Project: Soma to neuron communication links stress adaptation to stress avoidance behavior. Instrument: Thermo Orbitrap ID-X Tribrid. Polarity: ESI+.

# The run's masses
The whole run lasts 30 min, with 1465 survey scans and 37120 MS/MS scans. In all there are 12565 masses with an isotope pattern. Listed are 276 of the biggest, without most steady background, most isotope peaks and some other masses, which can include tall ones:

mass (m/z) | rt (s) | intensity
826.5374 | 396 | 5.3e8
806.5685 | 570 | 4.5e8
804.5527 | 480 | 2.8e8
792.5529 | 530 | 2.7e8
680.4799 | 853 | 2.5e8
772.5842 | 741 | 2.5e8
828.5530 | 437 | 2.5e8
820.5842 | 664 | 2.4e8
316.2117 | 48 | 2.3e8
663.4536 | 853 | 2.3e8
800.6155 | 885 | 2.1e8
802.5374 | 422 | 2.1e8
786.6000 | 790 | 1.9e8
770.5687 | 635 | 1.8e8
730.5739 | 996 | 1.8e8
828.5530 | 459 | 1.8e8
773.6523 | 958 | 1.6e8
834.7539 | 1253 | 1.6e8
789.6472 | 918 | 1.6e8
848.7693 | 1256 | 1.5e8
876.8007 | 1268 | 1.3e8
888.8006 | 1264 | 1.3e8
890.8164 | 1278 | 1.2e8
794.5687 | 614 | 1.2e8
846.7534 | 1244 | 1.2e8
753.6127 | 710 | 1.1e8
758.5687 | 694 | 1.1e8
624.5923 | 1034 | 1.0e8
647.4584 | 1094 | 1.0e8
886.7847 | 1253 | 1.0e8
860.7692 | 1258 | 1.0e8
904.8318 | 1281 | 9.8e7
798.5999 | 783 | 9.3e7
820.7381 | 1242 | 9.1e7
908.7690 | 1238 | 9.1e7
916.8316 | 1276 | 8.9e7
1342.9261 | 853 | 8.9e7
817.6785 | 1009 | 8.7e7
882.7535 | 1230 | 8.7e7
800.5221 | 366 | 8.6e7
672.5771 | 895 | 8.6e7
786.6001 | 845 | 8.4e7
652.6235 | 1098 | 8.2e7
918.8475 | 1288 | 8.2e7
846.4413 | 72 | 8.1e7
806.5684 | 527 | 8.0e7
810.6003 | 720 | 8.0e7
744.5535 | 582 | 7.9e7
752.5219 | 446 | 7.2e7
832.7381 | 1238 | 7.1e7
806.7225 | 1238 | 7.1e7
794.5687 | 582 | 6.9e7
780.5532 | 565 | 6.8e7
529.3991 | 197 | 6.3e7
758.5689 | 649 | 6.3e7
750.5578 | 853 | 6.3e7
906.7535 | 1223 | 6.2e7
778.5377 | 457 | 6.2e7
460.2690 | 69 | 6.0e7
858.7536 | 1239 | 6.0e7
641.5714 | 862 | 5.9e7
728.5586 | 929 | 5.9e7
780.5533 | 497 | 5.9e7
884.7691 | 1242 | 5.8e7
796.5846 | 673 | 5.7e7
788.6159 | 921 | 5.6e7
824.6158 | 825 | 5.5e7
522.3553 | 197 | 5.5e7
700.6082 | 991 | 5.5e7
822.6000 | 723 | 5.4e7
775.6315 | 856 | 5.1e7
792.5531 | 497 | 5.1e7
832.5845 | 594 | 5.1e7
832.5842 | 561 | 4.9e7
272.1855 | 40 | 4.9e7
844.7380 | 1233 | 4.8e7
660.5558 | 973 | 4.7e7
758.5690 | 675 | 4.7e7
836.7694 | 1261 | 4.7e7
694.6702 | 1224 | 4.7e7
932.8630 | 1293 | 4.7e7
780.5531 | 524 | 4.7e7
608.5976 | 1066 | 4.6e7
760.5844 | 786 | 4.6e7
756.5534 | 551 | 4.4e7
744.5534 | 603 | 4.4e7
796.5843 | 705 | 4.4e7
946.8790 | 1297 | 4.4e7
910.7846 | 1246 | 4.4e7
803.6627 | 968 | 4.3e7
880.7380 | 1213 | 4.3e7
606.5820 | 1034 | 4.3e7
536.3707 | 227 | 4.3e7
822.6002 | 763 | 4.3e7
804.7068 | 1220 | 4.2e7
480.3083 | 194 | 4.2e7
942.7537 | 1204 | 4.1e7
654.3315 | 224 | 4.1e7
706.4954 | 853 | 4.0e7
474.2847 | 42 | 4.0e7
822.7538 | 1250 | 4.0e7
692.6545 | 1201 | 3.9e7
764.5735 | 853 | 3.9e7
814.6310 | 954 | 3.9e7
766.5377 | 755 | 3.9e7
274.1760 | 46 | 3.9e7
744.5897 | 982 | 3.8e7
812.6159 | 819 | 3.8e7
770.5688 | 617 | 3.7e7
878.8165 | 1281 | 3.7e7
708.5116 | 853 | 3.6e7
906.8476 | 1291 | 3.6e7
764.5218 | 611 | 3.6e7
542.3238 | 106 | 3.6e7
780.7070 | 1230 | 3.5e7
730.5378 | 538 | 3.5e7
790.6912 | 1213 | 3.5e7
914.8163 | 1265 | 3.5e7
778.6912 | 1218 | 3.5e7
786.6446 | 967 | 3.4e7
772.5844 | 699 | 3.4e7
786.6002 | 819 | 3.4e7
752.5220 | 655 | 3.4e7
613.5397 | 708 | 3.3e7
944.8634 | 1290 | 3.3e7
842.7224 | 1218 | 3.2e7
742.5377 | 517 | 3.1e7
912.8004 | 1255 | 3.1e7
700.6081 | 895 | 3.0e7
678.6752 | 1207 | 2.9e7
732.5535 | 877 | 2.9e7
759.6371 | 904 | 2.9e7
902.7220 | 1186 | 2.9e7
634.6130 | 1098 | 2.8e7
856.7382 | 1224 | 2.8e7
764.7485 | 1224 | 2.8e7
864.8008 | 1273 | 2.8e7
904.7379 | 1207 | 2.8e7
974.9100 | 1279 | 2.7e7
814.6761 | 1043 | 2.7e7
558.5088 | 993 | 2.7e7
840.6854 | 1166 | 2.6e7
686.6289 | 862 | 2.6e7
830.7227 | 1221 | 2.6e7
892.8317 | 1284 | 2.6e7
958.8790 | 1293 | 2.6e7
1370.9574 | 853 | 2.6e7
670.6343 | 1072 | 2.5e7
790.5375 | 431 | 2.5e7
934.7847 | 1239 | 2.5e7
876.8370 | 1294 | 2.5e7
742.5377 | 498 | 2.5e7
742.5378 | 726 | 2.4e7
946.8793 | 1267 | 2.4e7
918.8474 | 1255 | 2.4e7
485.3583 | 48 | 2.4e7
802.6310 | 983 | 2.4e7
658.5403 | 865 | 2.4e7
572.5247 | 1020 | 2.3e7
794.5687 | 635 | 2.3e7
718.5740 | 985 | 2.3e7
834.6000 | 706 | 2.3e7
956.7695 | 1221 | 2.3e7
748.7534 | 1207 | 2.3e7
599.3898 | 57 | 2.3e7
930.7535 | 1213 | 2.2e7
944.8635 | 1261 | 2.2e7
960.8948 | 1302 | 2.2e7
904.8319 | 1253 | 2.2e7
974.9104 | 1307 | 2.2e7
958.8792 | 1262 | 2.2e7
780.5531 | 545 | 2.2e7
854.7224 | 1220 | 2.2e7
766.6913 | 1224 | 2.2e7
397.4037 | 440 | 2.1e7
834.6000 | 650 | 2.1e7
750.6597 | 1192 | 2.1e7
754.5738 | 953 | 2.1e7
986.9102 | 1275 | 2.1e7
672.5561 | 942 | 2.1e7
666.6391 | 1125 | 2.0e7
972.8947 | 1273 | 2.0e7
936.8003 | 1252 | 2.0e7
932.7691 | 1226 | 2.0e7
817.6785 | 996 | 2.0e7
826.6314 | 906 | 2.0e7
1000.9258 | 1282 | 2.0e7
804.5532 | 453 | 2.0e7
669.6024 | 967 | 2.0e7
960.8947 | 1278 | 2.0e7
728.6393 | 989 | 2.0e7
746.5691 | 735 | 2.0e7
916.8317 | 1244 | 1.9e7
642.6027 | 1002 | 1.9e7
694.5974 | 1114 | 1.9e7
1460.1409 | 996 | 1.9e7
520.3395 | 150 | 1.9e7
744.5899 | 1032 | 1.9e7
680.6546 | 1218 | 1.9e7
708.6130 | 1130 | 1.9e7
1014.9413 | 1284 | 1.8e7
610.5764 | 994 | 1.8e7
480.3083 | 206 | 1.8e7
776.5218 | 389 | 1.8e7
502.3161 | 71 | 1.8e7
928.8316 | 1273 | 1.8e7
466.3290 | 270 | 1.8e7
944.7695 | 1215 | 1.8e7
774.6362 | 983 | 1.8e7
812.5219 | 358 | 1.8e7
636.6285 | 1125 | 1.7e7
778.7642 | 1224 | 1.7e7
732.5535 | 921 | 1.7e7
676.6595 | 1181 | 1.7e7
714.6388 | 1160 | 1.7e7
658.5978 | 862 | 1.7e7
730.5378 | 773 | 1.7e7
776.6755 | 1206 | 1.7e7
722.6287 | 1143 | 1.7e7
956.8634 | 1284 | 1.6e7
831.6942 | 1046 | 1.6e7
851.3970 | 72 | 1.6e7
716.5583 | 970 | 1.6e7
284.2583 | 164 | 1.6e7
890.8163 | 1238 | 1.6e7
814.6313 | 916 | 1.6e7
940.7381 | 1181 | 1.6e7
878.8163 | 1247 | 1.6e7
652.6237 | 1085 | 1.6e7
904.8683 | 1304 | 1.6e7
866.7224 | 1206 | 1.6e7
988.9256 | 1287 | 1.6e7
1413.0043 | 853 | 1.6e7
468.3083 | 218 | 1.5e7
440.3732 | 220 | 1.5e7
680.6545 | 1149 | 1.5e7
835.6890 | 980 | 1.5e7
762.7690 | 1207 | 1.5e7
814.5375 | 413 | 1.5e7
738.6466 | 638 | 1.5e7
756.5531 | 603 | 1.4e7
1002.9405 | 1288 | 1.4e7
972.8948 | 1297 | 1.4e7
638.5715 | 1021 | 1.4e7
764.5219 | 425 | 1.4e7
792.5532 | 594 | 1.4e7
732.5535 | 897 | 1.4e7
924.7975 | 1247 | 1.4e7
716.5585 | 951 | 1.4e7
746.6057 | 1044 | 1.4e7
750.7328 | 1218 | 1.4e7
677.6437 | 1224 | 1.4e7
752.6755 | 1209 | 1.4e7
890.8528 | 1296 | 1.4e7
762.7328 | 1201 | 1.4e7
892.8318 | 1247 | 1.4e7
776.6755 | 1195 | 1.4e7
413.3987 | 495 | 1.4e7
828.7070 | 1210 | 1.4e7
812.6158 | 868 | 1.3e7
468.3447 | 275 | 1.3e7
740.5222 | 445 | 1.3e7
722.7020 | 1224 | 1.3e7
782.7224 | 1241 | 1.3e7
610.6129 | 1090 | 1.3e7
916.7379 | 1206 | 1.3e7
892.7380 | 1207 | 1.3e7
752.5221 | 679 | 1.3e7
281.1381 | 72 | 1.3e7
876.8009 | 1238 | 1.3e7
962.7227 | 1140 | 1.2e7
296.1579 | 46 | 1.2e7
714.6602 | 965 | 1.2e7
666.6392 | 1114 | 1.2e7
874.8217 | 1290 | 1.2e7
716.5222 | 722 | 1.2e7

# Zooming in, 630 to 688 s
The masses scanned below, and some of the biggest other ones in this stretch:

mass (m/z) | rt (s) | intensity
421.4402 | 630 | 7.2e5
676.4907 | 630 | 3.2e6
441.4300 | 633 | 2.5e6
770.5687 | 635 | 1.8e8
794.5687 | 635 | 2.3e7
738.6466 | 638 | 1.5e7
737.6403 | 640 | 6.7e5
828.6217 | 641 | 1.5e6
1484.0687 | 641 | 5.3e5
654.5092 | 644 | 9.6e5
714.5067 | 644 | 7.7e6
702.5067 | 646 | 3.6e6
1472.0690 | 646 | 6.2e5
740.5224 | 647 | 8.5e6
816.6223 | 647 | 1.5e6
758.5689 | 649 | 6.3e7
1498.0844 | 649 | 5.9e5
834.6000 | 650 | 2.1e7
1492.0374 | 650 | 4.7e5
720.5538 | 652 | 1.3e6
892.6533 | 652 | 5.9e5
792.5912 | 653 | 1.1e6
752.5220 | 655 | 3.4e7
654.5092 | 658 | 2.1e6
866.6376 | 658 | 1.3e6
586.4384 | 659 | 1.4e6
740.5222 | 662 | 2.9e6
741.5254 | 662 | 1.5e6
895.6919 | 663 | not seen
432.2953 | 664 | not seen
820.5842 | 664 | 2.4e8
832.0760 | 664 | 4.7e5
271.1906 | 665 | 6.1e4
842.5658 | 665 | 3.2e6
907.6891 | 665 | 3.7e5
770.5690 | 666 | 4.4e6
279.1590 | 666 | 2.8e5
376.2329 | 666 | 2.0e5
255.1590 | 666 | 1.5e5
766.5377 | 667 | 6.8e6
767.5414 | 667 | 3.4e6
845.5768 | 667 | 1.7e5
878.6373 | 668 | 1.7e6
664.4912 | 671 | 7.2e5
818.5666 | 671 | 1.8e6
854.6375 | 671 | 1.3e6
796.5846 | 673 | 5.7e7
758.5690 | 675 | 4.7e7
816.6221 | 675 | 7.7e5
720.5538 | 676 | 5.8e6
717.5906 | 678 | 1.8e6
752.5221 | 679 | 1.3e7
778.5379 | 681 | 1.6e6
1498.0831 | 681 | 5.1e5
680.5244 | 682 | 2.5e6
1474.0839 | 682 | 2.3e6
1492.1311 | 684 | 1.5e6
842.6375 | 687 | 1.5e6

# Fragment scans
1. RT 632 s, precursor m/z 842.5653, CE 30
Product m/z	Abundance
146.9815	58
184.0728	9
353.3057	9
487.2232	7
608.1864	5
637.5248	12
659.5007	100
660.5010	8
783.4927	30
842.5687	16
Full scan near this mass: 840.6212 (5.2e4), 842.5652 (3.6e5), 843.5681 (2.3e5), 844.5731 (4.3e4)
Ion C47H82NNaO8P+, likely [M+Na]+ of C47H82NO8P; structure open. Class: Glycerophospholipids.

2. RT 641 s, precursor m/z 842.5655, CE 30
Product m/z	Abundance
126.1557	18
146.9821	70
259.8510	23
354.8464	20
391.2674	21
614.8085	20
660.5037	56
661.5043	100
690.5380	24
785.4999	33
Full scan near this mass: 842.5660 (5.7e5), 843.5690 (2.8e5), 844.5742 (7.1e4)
Ion C47H82NNaO8P+, likely [M+Na]+ of C47H82NO8P; structure open. Class: Glycerophospholipids. This scan alone may not settle the call.

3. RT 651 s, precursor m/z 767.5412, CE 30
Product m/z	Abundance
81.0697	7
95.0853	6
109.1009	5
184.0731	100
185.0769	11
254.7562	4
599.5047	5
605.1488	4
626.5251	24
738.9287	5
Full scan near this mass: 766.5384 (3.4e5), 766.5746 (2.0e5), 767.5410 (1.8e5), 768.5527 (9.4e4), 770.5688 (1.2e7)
Ion formula C43H77NO8P+; adduct and structure open. Class: Glycerophospholipids. What was isolated is the M+1 isotope of that ion.

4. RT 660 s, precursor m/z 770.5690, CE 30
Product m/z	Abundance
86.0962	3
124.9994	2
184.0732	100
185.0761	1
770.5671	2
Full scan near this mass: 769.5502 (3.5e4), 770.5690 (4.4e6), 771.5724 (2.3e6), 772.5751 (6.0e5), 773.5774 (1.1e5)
Ion C43H81NO8P+, likely [M+H]+ of C43H80NO8P; structure open. Class: Glycerophospholipids.

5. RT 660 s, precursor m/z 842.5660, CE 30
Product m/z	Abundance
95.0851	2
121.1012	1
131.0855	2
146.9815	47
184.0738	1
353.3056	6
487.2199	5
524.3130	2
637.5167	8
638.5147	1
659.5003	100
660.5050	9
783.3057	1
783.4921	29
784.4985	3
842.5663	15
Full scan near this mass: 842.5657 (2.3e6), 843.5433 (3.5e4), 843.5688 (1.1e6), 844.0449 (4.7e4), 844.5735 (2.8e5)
Assigned ions: 783.4921 C44H73NaO8P+, 487.2199 C25H37NaO6P+, 146.9815 C2H5NaO4P+. Ion C47H82NNaO8P+, likely [M+Na]+ of C47H82NO8P; structure open. Class: Glycerophospholipids.

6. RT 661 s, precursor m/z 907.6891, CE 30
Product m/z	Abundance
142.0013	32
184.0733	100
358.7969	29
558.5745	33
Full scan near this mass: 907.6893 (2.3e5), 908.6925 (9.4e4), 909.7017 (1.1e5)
A weak lead: PC 44:6, C52H92NO8P, [M+NH4]+. This scan alone may not settle the call.

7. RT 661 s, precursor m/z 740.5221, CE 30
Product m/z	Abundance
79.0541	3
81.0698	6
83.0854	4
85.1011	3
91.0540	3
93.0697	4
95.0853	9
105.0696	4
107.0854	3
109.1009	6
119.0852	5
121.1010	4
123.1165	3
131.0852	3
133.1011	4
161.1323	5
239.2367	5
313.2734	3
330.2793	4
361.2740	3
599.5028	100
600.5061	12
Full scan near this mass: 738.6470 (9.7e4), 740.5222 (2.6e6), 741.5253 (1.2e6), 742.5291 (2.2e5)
Fragments are those of a phosphatidylethanolamine. Mass fits PE 36:4, C41H74NO8P, as [M+H]+.

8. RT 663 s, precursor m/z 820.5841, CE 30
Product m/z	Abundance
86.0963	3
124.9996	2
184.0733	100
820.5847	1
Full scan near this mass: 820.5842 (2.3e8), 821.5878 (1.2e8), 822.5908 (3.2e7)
This mass peaks at the same time as that of scan 1, and together they fit one molecule, C47H82NO8P, as [M+Na]+ there and [M+H]+ here. That would make the ion C47H83NO8P+.

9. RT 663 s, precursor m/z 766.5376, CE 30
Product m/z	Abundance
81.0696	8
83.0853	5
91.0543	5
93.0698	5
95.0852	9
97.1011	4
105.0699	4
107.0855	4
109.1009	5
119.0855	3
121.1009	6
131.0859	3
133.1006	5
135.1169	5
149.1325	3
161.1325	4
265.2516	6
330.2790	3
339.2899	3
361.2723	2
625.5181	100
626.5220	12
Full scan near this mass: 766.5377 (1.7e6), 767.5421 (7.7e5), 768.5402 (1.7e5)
[M+H]+ of PE 38:5, C43H76NO8P (rule-based lipid annotation). Sum composition; the individual chains are not resolved.

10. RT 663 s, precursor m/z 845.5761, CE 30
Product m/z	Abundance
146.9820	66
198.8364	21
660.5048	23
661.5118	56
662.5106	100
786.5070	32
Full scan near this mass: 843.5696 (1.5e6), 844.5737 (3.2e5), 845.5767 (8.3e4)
Ion formula probably C46H83N2NaO8P+. Another ion of the same compound would help confirm this.

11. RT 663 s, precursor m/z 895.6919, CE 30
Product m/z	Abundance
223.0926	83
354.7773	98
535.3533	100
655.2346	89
Ion formula probably C51H96N2O8P+. This scan alone may not settle the call. Much of the strong signal is not assigned to this ion.

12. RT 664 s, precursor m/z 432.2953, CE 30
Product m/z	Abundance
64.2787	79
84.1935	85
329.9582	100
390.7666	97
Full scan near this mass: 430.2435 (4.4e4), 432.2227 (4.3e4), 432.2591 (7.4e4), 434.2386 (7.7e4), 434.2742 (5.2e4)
Ion formula probably C22H42NO7+. This scan alone may not settle the call. Much of the strong signal is not assigned to this ion.

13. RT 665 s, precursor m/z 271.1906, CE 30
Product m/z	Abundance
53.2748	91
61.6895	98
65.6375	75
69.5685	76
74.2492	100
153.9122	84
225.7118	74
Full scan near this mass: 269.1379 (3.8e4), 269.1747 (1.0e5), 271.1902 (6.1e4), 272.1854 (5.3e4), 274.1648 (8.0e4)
Ion formula probably C15H27O4+. Another ion of the same compound would help confirm this. Much of the strong signal is not assigned to this ion.

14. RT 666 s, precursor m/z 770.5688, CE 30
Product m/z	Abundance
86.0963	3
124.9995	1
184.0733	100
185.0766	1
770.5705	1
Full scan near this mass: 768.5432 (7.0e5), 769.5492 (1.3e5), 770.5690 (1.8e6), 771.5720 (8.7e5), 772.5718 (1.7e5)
Ion C43H81NO8P+, likely [M+H]+ of C43H80NO8P; structure open. Class: Glycerophospholipids.

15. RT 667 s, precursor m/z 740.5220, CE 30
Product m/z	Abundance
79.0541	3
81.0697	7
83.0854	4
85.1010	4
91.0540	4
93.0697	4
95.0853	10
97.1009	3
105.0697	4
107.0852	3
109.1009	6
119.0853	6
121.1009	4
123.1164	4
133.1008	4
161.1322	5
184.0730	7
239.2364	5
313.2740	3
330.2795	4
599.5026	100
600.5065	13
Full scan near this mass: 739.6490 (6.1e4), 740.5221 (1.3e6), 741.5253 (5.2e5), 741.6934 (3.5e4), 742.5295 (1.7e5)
Ion formula C41H75NO8P+; adduct and structure open. Class: Glycerophospholipids.

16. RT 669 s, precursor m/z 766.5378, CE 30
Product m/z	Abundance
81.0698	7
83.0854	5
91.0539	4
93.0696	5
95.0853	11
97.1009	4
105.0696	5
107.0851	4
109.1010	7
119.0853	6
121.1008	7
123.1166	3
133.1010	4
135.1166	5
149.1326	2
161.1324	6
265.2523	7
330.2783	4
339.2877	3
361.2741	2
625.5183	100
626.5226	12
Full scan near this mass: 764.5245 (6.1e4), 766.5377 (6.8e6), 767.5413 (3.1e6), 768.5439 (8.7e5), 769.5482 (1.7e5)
[M+H]+ of PE 38:5, C43H76NO8P (rule-based lipid annotation).

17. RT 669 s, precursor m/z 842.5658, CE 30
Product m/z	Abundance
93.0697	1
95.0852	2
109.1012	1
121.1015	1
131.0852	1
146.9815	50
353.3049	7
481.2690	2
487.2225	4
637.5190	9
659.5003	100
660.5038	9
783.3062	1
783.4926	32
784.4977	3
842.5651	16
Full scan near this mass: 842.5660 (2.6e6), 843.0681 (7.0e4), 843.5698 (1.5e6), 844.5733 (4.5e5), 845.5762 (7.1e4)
Fragments: 783.4926 C44H73NaO8P+, 146.9815 C2H5NaO4P+. Ion C47H82NNaO8P+, likely [M+Na]+ of C47H82NO8P; structure open. Class: Glycerophospholipids.

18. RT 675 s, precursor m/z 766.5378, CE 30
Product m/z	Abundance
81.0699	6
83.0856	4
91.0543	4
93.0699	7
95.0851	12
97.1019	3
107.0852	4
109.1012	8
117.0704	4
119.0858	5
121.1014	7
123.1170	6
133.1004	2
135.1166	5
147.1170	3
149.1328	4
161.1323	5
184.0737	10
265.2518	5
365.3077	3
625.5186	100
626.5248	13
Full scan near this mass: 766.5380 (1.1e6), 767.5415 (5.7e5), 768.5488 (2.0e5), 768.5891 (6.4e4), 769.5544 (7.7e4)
Ion formula C43H77NO8P+; adduct and structure open. Class: Glycerophospholipids.

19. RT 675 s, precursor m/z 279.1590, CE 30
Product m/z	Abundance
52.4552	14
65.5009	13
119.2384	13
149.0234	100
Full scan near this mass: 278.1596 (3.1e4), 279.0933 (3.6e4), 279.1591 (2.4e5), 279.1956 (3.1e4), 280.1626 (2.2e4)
Tentatively Dibutyl phthalate, CCCCOC(=O)c1ccccc1C(=O)OCCCC or a related isomer (C16H22O4, [M+H]+). Class: Benzene and substituted derivatives. This scan alone may not settle the call.
Possible structures for C16H22O4 [M+H]+ (probability): Dibutyl phthalate, CCCCOC(=O)c1ccccc1C(=O)OCCCC (0.29); Diisobutyl phthalate, CC(C)COC(=O)c1ccccc1C(=O)OCC(C)C (0.09); Octyl hydrogen phthalate, CCCCCCCCOC(=O)c1ccccc1C(=O)O (0.06); 2-(2-methylheptoxycarbonyl)benzoic acid, CCCCCC(C)COC(=O)c1ccccc1C(=O)O (0.03); none of these (0.53)

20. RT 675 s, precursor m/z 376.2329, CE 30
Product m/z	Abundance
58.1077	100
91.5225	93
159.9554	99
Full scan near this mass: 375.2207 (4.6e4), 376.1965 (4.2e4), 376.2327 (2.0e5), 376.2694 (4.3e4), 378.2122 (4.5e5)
Ion formula probably C18H34NO7+. This scan alone may not settle the call. Much of the strong signal is not assigned to this ion.

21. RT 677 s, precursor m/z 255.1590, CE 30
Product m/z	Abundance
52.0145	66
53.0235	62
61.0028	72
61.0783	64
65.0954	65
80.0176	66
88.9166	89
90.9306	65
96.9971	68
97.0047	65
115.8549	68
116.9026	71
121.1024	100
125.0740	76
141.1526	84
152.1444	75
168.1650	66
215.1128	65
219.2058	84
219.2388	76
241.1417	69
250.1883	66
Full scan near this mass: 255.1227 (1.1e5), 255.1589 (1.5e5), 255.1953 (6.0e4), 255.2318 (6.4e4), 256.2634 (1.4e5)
Ion formula probably C14H23O4+. This scan alone may not settle the call. Much of the strong signal is not assigned to this ion. The spectrum may be mixed.

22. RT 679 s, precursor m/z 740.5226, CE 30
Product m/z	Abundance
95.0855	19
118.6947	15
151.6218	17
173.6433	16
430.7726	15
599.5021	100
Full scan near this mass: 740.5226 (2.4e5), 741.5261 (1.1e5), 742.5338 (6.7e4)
Ion formula C41H75NO8P+; adduct and structure open. Class: Glycerophospholipids.

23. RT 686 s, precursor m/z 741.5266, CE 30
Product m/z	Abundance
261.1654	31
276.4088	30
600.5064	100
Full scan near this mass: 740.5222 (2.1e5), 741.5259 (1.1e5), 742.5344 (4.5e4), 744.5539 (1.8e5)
Ion formula C41H75NO8P+; adduct and structure open. What was isolated is the M+1 isotope of that ion.

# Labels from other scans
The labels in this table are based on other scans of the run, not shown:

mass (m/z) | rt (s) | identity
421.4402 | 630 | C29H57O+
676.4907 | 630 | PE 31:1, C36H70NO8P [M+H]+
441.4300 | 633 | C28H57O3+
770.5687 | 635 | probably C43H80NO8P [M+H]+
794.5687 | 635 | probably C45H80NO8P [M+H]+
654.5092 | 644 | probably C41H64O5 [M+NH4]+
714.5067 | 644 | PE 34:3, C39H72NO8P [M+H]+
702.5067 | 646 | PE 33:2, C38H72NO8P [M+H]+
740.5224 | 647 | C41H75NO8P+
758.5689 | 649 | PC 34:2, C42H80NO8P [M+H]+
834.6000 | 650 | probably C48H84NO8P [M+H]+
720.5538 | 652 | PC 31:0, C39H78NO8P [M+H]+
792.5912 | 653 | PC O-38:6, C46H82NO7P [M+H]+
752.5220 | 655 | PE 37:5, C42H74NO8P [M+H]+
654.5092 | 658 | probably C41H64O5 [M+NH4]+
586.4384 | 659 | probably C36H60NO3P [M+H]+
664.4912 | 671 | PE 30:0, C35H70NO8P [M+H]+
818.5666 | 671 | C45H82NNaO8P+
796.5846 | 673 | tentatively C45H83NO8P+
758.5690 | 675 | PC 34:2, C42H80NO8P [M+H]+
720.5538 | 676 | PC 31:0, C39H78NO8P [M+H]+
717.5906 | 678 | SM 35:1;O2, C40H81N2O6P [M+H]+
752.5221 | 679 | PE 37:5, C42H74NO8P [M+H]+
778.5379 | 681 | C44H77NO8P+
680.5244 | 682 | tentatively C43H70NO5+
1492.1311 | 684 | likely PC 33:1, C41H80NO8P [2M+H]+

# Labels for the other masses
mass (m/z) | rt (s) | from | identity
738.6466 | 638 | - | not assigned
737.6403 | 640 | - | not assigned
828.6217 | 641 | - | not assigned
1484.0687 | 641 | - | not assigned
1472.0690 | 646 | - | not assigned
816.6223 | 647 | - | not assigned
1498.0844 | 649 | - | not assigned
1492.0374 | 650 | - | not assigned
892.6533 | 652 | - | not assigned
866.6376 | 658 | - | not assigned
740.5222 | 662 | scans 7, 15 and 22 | PE 36:4, C41H74NO8P [M+H]+
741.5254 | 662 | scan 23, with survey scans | probably an isotope peak of 740.5222
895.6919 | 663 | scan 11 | tentatively C51H96N2O8P+ (the spectrum may be mixed) (not in the survey scan, so doubtful)
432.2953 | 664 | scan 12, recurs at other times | tentatively C22H42NO7+ (the spectrum may be mixed) (not in the survey scan, so doubtful) (perhaps background, or a peak's tail)
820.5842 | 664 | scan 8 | probably C47H82NO8P [M+H]+
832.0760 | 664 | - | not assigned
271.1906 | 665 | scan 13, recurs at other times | tentatively C15H27O4+ (the spectrum may be mixed) (perhaps background, or a peak's tail)
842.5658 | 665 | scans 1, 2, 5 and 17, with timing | probably [M+Na]+ of the molecule that gives 820.5842 (C47H82NO8P)
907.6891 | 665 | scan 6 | tentatively PC 44:6, C52H92NO8P [M+NH4]+
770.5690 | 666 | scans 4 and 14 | probably C43H80NO8P [M+H]+
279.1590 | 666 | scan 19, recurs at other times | tentatively Dibutyl phthalate or an isomer, C16H22O4 [M+H]+, usually a lab contaminant (perhaps background, or a peak's tail)
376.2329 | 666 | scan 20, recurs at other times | tentatively C18H34NO7+ (the spectrum may be mixed) (perhaps background, or a peak's tail)
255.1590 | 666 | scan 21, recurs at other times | tentatively C14H23O4+ (the spectrum may be mixed) (perhaps background, or a peak's tail)
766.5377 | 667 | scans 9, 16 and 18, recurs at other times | PE 38:5, C43H76NO8P [M+H]+ (perhaps background, or a peak's tail)
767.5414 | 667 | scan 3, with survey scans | probably an isotope peak of 766.5377
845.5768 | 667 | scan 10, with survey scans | probably an isotope peak of 842.5658, and not the ion that its scan alone suggests
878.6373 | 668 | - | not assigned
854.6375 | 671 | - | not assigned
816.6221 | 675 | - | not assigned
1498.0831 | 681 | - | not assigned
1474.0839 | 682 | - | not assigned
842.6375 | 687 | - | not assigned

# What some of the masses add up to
- At 664 s, 2 masses probably come from one molecule, C47H82NO8P: 820.5842 [M+H]+ and 842.5658 [M+Na]+.